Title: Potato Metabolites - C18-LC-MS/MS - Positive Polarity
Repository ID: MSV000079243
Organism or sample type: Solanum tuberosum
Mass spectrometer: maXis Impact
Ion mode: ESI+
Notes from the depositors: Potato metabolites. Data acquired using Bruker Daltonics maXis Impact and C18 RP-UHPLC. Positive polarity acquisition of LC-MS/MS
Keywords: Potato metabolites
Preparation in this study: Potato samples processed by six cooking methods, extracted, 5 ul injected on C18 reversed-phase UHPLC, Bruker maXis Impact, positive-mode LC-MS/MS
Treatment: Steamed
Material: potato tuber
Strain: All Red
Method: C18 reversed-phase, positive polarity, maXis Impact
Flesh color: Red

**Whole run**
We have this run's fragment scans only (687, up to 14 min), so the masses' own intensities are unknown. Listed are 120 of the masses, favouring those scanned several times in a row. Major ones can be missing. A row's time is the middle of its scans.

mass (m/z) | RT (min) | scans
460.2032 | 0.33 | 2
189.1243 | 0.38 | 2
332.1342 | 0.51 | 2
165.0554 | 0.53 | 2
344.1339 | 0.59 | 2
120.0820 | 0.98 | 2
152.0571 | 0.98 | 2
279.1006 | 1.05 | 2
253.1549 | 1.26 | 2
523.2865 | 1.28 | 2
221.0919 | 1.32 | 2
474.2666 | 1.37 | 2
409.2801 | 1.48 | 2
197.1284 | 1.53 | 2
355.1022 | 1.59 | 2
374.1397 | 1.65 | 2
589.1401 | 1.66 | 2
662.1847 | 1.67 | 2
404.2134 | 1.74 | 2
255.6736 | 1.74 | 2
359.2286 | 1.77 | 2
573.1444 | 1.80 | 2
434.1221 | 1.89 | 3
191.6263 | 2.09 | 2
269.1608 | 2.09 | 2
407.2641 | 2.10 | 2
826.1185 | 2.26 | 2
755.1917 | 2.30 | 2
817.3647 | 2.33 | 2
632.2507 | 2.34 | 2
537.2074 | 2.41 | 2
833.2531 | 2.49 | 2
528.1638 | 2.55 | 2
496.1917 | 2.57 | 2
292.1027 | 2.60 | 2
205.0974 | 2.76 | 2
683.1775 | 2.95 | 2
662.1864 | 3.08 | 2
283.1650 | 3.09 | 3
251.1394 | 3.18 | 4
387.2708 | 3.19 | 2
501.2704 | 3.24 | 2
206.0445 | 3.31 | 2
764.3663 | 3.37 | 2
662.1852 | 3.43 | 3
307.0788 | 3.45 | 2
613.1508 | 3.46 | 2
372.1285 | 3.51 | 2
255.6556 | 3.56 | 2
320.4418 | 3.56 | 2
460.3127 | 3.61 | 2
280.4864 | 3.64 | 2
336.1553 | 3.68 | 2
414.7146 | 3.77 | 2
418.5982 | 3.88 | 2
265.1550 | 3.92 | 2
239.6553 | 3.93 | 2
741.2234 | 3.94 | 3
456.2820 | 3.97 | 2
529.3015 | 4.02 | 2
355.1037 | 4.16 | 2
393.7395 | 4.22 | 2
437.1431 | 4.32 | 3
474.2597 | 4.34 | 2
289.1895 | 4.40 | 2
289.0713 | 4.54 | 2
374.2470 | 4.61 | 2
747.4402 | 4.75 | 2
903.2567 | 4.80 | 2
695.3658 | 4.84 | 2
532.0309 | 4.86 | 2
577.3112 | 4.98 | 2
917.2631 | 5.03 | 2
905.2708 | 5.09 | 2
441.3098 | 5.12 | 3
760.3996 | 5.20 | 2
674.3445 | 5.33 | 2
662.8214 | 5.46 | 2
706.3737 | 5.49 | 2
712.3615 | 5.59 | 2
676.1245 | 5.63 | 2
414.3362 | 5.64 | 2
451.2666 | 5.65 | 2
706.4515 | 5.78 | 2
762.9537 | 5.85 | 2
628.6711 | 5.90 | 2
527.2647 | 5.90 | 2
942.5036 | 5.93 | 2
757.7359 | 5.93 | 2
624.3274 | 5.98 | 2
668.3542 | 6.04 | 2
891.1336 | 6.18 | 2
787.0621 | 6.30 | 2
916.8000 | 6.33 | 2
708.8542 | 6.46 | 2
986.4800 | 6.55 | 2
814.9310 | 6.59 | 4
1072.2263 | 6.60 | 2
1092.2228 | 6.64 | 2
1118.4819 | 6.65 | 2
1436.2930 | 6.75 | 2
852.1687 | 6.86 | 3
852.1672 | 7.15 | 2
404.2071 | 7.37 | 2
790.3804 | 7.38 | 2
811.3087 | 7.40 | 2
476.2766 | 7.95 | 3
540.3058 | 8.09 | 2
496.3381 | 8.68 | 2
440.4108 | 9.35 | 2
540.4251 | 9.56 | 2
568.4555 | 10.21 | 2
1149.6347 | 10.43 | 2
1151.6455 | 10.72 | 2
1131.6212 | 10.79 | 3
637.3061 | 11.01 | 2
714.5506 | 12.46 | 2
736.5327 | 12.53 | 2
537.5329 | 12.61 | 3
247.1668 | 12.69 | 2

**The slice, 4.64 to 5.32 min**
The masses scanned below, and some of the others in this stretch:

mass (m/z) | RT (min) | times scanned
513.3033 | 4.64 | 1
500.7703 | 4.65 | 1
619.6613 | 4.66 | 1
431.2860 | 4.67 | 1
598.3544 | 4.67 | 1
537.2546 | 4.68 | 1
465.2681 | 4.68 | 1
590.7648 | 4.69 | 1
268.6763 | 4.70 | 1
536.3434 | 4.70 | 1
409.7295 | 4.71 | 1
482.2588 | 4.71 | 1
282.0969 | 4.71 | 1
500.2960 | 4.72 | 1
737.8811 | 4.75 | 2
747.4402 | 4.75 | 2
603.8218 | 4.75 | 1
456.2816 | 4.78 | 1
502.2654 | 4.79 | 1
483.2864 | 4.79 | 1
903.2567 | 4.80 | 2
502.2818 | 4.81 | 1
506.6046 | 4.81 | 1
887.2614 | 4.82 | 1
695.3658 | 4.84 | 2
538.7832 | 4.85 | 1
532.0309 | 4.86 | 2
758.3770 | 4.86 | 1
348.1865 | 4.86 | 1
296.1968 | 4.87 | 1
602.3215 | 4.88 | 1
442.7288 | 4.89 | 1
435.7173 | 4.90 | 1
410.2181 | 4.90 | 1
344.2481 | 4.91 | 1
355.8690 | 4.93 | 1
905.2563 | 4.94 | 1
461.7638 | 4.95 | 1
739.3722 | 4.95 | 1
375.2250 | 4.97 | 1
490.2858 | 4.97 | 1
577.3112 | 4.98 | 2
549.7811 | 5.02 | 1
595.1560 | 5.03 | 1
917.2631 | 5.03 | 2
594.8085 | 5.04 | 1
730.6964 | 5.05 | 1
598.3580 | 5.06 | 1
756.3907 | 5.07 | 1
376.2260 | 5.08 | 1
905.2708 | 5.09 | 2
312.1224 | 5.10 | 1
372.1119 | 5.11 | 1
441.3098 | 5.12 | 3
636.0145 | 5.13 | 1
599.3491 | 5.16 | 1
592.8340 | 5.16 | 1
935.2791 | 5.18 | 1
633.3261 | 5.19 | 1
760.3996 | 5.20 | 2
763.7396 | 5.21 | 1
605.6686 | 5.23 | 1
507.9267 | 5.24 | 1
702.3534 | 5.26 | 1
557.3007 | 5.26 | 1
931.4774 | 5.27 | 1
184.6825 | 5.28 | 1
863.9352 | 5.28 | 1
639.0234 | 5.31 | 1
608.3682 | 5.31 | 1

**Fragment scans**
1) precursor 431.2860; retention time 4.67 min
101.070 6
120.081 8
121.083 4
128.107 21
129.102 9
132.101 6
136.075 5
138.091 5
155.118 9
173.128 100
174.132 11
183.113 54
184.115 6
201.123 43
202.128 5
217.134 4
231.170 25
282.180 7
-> Likely formula C20H38N4O6 ([M+H]+, ion C20H39N4O6+). (p = 0.98).
Assigned peaks:
- 101.070: C4H9N2O+
- 128.107: C7H14NO+
- 136.075: C8H10NO+
- 138.091: C8H12NO+
- 155.118: C8H15N2O+
- 173.128: C8H17N2O2+
- 183.113: C9H15N2O2+
- 201.123: C9H17N2O3+
- 217.134: C13H17N2O+
- 231.170: C11H23N2O3+
- 282.180: C14H24N3O3+

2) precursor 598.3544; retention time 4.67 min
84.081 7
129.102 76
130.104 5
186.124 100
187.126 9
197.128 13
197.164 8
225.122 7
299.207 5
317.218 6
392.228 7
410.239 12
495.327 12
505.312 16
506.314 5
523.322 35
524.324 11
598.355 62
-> Likely formula C27H47N7O8 ([M+H]+, ion C27H48N7O8+). (p = 0.90). Class: Polypeptides.
Assigned peaks:
- 84.081: C5H10N+
- 186.124: C8H16N3O2+
- 197.128: C10H17N2O2+
- 197.164: C11H21N2O+
- 225.122: C11H17N2O3+
- 299.207: C14H27N4O3+
- 317.218: C14H29N4O4+
- 495.327: C24H43N6O5+
- 505.312: C25H41N6O5+
- 523.322: C25H43N6O6+
- 598.355: C27H48N7O8+ (precursor)

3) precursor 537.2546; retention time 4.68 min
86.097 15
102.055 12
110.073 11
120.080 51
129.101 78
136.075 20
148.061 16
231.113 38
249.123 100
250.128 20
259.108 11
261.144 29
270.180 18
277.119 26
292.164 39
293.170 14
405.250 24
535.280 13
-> Likely formula C25H36N4O9 ([M+H]+, ion C25H37N4O9+). (p = 0.76).
Assigned peaks:
- 86.097: C5H12N+
- 102.055: C4H8NO2+
- 136.075: C8H10NO+
- 148.061: C5H10NO4+
- 231.113: C13H15N2O2+
- 249.123: C13H17N2O3+
- 259.108: C14H15N2O3+
- 261.144: C11H21N2O5+
- 270.180: C13H24N3O3+
- 277.119: C14H17N2O4+
- 292.164: C15H22N3O3+

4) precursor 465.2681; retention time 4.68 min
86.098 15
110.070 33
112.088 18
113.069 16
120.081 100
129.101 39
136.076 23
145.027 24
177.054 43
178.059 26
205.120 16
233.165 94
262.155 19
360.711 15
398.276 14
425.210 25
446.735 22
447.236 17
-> Likely formula C23H36N4O6 ([M+H]+, ion C23H37N4O6+). (p = 0.81). Class: Polypeptides. This scan alone may not settle the call.
Assigned peaks:
- 136.076: C8H10NO+
- 177.054: C10H9O3+
- 205.120: C8H17N2O4+
- 233.165: C14H21N2O+
- 262.155: C14H20N3O2+

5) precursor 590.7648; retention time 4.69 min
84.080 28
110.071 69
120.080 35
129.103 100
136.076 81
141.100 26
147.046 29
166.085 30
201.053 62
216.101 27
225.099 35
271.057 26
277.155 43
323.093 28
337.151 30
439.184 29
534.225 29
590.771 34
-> Small ions: 84.080 C5H10N+. Possible markers: 84.080 (lysine or pipecolate immonium). Formula: undetermined. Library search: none.

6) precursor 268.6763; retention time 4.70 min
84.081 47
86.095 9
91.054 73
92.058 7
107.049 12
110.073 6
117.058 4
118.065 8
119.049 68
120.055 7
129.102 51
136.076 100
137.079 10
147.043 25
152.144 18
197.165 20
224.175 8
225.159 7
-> Formula: undetermined. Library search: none.

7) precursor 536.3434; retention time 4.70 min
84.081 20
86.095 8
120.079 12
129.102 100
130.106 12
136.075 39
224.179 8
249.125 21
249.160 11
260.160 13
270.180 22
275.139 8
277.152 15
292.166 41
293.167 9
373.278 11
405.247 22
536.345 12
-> Likely formula C27H45N5O6 ([M+H]+, ion C27H46N5O6+). (p = 0.81).
Assigned peaks:
- 84.081: C5H10N+
- 86.095: C5H12N+
- 136.075: C8H10NO+
- 249.125: C13H17N2O3+
- 249.160: C14H21N2O2+
- 260.160: C11H22N3O4+
- 270.180: C13H24N3O3+
- 275.139: C15H19N2O3+
- 292.166: C15H22N3O3+
- 373.278: C18H37N4O4+
- 405.247: C21H33N4O4+
- 536.345: C27H46N5O6+ (precursor)

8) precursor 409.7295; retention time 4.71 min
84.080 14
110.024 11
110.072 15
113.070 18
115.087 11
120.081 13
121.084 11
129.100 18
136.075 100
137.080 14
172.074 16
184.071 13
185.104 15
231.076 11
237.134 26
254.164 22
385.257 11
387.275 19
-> Small ions: 115.087 C5H11N2O+, 110.024 C5H4NO2+, 84.080 C5H10N+. Formula: undetermined. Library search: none.

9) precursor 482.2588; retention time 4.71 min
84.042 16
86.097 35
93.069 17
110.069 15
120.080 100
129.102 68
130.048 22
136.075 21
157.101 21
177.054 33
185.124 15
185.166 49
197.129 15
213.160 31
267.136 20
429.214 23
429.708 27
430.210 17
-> Small ions: 86.097 C5H12N+. Possible markers: 86.097 (leucine or isoleucine immonium). Formula: undetermined. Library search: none.

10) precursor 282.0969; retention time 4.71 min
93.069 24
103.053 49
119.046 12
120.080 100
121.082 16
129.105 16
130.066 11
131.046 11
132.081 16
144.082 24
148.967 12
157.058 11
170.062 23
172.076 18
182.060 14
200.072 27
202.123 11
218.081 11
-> Best ion formula, uncertain: C13H16NO6+. (p = 0.80).
Candidates for C13H15NO6 [M+H]+, with the chance of each:
- 2-[[2-(carboxymethoxy)acetyl]amino]-3-phenylpropanoic acid, O=C(O)COCC(=O)NC(Cc1ccccc1)C(=O)O 13%
- O=C(O)CC(O)C(=O)NC(Cc1ccccc1)C(=O)O (in silico) 11%
- O=C(O)COC(=O)C(Cc1ccccc1)NC(=O)CO 3%
- other 73%
Assigned peaks:
- 93.069: C7H9+
- 103.053: C8H7+
- 130.066: C9H8N+
- 132.081: C9H10N+
- 144.082: C10H10N+
- 172.076: C11H10NO+
- 182.060: C12H8NO+
- 200.072: C12H10NO2+
- 218.081: C12H12NO3+

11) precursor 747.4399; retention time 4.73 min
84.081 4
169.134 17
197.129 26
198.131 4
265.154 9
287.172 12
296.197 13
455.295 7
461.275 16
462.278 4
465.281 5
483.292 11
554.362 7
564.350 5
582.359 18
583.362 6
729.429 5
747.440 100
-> Likely formula C36H58N8O9 ([M+H]+, ion C36H59N8O9+). (p = 0.96).
Assigned peaks:
- 84.081: C5H10N+
- 169.134: C9H17N2O+
- 197.129: C10H17N2O2+
- 265.154: C14H21N2O3+
- 296.197: C15H26N3O3+
- 729.429: C36H57N8O8+
- 747.440: C36H59N8O9+ (precursor)

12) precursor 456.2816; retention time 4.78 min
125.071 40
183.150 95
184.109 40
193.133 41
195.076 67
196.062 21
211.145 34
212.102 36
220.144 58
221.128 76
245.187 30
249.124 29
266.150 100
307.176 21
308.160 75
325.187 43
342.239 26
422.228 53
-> Likely formula C21H37N5O6 ([M+H]+, ion C21H38N5O6+). (p = 0.99).
Candidates for C21H37N5O6 [M+H]+, with the chance of each:
- CC(C)CC(NC(=O)C(CC(C)C)NC(=O)C1CCCN1C(=O)C(N)CC(N)=O)C(=O)O (in silico) 6%
- CCC(C)C(NC(=O)C(CC(C)C)NC(=O)C1CCCN1C(=O)C(N)CC(N)=O)C(=O)O (in silico) 4%
- CCC(C)C(NC(=O)C1CCCN1C(=O)C(N)CC(N)=O)C(=O)NC(CC(C)C)C(=O)O (in silico) 3%
- other 87%
Assigned peaks:
- 125.071: C6H9N2O+
- 183.150: C10H19N2O+
- 184.109: C8H14N3O2+
- 193.133: C11H17N2O+
- 195.076: C9H11N2O3+
- 211.145: C11H19N2O2+
- 212.102: C9H14N3O3+
- 220.144: C12H18N3O+
- 221.128: C12H17N2O2+
- 245.187: C12H25N2O3+
- 249.124: C13H17N2O3+
- 266.150: C13H20N3O3+
- 307.176: C15H23N4O3+
- 308.160: C15H22N3O4+
- 325.187: C15H25N4O4+
- 342.239: C17H32N3O4+

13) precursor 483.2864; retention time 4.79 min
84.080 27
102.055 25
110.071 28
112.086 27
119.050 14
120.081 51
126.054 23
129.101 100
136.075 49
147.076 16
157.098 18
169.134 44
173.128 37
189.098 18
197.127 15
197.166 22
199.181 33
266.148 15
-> Small ions: 102.055 C4H8NO2+, 84.080 C5H10N+. Possible markers: 84.080 (lysine or pipecolate immonium). Formula: undetermined. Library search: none.

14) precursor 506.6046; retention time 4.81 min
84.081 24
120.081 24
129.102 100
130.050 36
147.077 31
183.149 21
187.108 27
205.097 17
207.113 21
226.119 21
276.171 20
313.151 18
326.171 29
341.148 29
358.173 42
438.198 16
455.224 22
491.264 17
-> Small ions: 84.081 C5H10N+. Possible markers: 84.081 (lysine or pipecolate immonium). Formula: undetermined. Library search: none.

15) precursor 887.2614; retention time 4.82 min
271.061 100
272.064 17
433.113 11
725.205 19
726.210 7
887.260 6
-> Likely formula C42H47O21 ([M]+, ion C42H47O21+). (p = 0.92).
Candidates for C42H47O21 [M]+, with the chance of each:
- Pelargonidin 3-(4'''-p-coumarylrutinoside)-5-glucoside, CC1OC(OCC2OC(Oc3cc4c(OC5OC(CO)C(O)C(O)C5O)cc(O)cc4[o+]c3-c3ccc(O)cc3)C(O)C(O)C2O)C(O)C(O)C1OC(=O)C=Cc1ccc(O)cc1 46%
- other 54%
Assigned peaks:
- 271.061: C15H11O5+
- 433.113: C21H21O10+
- 725.205: C36H37O16+
- 887.260: C42H47O21+ (precursor)

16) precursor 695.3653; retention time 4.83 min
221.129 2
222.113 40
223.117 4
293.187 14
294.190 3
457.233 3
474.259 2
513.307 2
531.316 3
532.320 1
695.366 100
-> Likely formula C37H50N4O9 ([M+H]+, ion C37H51N4O9+). (p = 0.99). Class: Phenols.
Candidates for C37H50N4O9 [M+H]+, with the chance of each:
- NCCCN(CCCCN(CCCNC(=O)CCc1ccc(O)c(O)c1)C(=O)CCc1ccc(O)c(O)c1)C(=O)CCc1ccc(O)c(O)c1 19%
- O=C(CCc1ccc(O)c(O)c1)NCCCNCCCCN(CCCNC(=O)CCc1ccc(O)c(O)c1)C(=O)CCc1ccc(O)c(O)c1 (in silico) 19%
- other 62%
Assigned peaks:
- 221.129: C12H17N2O2+
- 222.113: C12H16NO3+
- 293.187: C16H25N2O3+
- 474.259: C25H36N3O6+
- 695.366: C37H51N4O9+ (precursor)

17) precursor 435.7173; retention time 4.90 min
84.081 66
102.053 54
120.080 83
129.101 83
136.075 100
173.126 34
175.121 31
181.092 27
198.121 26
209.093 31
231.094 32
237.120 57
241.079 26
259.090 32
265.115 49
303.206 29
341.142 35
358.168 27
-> Small ions: 84.081 C5H10N+. Possible markers: 84.081 (lysine or pipecolate immonium). Formula: undetermined. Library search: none.

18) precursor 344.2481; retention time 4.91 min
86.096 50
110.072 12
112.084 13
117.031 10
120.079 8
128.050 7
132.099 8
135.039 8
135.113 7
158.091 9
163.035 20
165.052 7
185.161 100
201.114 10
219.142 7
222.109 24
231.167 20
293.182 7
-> Small ions: 128.050 C9H6N+, 86.096 C5H12N+. Possible markers: 86.096 (leucine or isoleucine immonium). Formula: undetermined. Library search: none.

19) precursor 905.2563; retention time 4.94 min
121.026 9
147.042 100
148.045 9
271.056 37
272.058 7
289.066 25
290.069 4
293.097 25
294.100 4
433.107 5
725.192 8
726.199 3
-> Best ion formula, uncertain: C42H47O22+. The selected precursor is its M+2 isotope peak.

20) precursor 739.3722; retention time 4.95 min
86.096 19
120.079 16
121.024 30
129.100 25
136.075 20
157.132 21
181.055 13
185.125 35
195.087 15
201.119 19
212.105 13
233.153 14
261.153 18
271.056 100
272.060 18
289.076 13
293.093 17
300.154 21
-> Best formula C40H47FN8O5 as [M+H]+; not identified further.
Assigned peaks:
- 86.096: C5H12N+
- 121.024: C2H5N2O4+
- 157.132: C8H17N2O+

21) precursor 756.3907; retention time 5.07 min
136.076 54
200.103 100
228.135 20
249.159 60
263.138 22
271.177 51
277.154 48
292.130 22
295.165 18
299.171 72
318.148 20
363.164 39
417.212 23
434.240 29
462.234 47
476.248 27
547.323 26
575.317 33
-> Likely formula C37H53N7O10 ([M+H]+, ion C37H54N7O10+). (p = 0.98). Class: Carboxylic acids and derivatives.
Assigned peaks:
- 136.076: C8H10NO+
- 200.103: C8H14N3O3+
- 228.135: C10H18N3O3+
- 249.159: C14H21N2O2+
- 263.138: C14H19N2O3+
- 271.177: C12H23N4O3+
- 277.154: C15H21N2O3+

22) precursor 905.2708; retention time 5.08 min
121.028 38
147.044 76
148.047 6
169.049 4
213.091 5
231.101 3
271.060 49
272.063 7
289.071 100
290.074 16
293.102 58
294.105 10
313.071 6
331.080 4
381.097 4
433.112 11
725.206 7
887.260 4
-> Likely formula C42H48O22 ([M+H]+, ion C42H49O22+). (p = 0.93).
Candidates for C42H48O22 [M+H]+, with the chance of each:
- CC1OC(OCC2OC(OC3=C(c4ccc(O)c(O)c4)OC4=CC(O)C=C(OC5OC(CO)C(O)C(O)C5O)C4=C3)C(O)C(O)C2O)C(O)C(O)C1OC(=O)C=Cc1ccc(O)cc1 (in silico) 13%
- other 87%
Assigned peaks:
- 121.028: C7H5O2+
- 147.044: C9H7O2+
- 213.091: C14H13O2+
- 271.060: C15H11O5+
- 289.071: C15H13O6+
- 293.102: C15H17O6+
- 313.071: C17H13O6+
- 381.097: C21H17O7+
- 433.112: C21H21O10+
- 725.206: C36H37O16+

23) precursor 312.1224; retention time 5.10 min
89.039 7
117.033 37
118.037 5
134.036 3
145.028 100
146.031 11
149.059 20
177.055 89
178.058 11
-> The ion is C18H18NO4+. (p = 1.00).
Assigned peaks:
- 89.039: C7H5+
- 117.033: C8H5O+
- 145.028: C9H5O2+
- 149.059: C9H9O2+
- 177.055: C10H9O3+

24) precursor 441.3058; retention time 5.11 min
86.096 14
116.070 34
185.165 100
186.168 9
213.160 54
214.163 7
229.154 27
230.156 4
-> Likely formula C22H40N4O5 ([M+H]+, ion C22H41N4O5+). This scan alone may not settle the call. (p = 0.93).
Assigned peaks:
- 86.096: C5H12N+
- 116.070: C5H10NO2+
- 185.165: C10H21N2O+
- 213.160: C11H21N2O2+
- 229.154: C11H21N2O3+

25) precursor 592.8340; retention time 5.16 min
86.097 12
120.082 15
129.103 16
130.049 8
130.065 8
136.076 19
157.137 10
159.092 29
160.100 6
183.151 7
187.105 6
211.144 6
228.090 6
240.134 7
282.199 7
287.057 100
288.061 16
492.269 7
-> Small ions: 86.097 C5H12N+. Formula: undetermined. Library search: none.

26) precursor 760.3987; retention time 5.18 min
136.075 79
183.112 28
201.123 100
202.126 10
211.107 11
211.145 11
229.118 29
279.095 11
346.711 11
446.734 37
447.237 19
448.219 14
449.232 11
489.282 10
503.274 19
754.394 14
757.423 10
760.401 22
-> Formula: undetermined. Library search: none.

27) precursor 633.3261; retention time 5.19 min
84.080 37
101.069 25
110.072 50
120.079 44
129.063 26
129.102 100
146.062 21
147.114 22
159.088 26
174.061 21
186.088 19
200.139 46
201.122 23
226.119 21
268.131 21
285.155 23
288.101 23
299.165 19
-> Small ions: 84.080 C5H10N+. Possible markers: 84.080 (lysine or pipecolate immonium). Formula: undetermined. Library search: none.

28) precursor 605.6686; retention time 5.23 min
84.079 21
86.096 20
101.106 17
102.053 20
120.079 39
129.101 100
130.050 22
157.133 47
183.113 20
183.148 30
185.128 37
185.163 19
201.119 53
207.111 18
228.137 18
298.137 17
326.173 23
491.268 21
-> Small ions: 130.050 C5H8NO3+, 101.106 C5H13N2+, 86.096 C5H12N+. Possible markers: 86.096 (leucine or isoleucine immonium). Formula: undetermined. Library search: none.

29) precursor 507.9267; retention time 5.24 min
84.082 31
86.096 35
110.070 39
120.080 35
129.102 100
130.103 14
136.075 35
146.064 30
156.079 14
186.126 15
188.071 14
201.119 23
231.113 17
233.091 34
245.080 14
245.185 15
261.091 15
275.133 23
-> Small ions: 86.096 C5H12N+, 84.082 C5H10N+. Possible markers: 86.096 (leucine or isoleucine immonium), 84.082 (lysine or pipecolate immonium). Formula: undetermined. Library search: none.

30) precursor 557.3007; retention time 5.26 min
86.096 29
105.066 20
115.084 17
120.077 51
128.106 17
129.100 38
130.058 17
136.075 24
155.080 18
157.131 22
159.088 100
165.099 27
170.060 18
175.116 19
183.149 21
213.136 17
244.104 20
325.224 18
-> Small ions: 86.096 C5H12N+. Possible markers: 86.096 (leucine or isoleucine immonium). Formula: undetermined. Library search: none.

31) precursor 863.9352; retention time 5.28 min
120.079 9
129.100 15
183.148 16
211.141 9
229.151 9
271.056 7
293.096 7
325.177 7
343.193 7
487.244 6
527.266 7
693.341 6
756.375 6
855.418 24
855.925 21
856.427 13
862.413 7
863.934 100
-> Formula: undetermined. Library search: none.

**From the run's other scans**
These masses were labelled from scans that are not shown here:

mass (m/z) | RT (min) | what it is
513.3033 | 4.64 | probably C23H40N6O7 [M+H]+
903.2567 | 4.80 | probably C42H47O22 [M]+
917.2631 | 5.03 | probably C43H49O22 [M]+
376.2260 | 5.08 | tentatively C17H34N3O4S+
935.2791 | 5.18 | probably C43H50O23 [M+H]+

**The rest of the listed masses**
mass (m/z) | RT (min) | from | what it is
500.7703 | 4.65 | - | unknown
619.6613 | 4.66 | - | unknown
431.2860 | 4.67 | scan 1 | probably C20H38N4O6 [M+H]+
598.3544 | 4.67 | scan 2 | probably C27H47N7O8 [M+H]+
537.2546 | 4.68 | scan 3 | probably C25H36N4O9 [M+H]+
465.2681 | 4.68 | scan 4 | probably C23H36N4O6 [M+H]+
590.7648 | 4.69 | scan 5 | unknown
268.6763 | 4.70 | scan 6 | unknown
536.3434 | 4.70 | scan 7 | probably C27H45N5O6 [M+H]+
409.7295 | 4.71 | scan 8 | unknown
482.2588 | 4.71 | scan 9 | unknown
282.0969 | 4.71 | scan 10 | tentatively C13H16NO6+
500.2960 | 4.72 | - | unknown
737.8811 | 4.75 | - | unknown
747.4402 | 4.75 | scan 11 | probably C36H58N8O9 [M+H]+
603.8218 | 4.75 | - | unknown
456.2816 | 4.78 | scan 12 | probably C21H37N5O6 [M+H]+
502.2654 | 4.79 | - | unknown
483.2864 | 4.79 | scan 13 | unknown
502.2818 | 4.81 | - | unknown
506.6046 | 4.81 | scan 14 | unknown
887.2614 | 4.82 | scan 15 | probably C42H47O21 [M]+
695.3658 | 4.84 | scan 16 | probably C37H50N4O9 [M+H]+
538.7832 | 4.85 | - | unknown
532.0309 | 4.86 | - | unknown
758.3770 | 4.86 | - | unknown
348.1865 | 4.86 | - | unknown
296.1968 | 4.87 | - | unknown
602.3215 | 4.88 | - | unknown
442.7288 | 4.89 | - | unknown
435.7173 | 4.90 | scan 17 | unknown
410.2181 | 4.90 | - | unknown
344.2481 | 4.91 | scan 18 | unknown
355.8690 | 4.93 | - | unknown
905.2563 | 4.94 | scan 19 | perhaps an isotope peak of C42H47O22+
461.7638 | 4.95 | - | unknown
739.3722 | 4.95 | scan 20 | probably C40H47FN8O5 [M+H]+
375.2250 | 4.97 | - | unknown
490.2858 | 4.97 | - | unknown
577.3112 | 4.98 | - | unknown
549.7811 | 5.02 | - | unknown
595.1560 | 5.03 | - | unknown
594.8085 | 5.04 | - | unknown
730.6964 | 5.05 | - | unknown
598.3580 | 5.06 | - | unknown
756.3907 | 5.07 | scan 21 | probably C37H53N7O10 [M+H]+
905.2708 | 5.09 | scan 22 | probably C42H48O22 [M+H]+
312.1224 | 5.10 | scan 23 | C18H18NO4+
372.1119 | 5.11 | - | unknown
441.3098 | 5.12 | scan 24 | probably C22H40N4O5 [M+H]+
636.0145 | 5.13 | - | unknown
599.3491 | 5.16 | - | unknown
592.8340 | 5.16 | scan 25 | unknown
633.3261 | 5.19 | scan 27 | unknown
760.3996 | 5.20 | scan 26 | unknown
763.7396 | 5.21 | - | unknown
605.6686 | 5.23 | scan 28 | unknown
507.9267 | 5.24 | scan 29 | unknown
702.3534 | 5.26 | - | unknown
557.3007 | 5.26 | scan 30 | unknown
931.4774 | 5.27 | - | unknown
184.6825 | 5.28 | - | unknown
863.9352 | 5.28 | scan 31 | unknown
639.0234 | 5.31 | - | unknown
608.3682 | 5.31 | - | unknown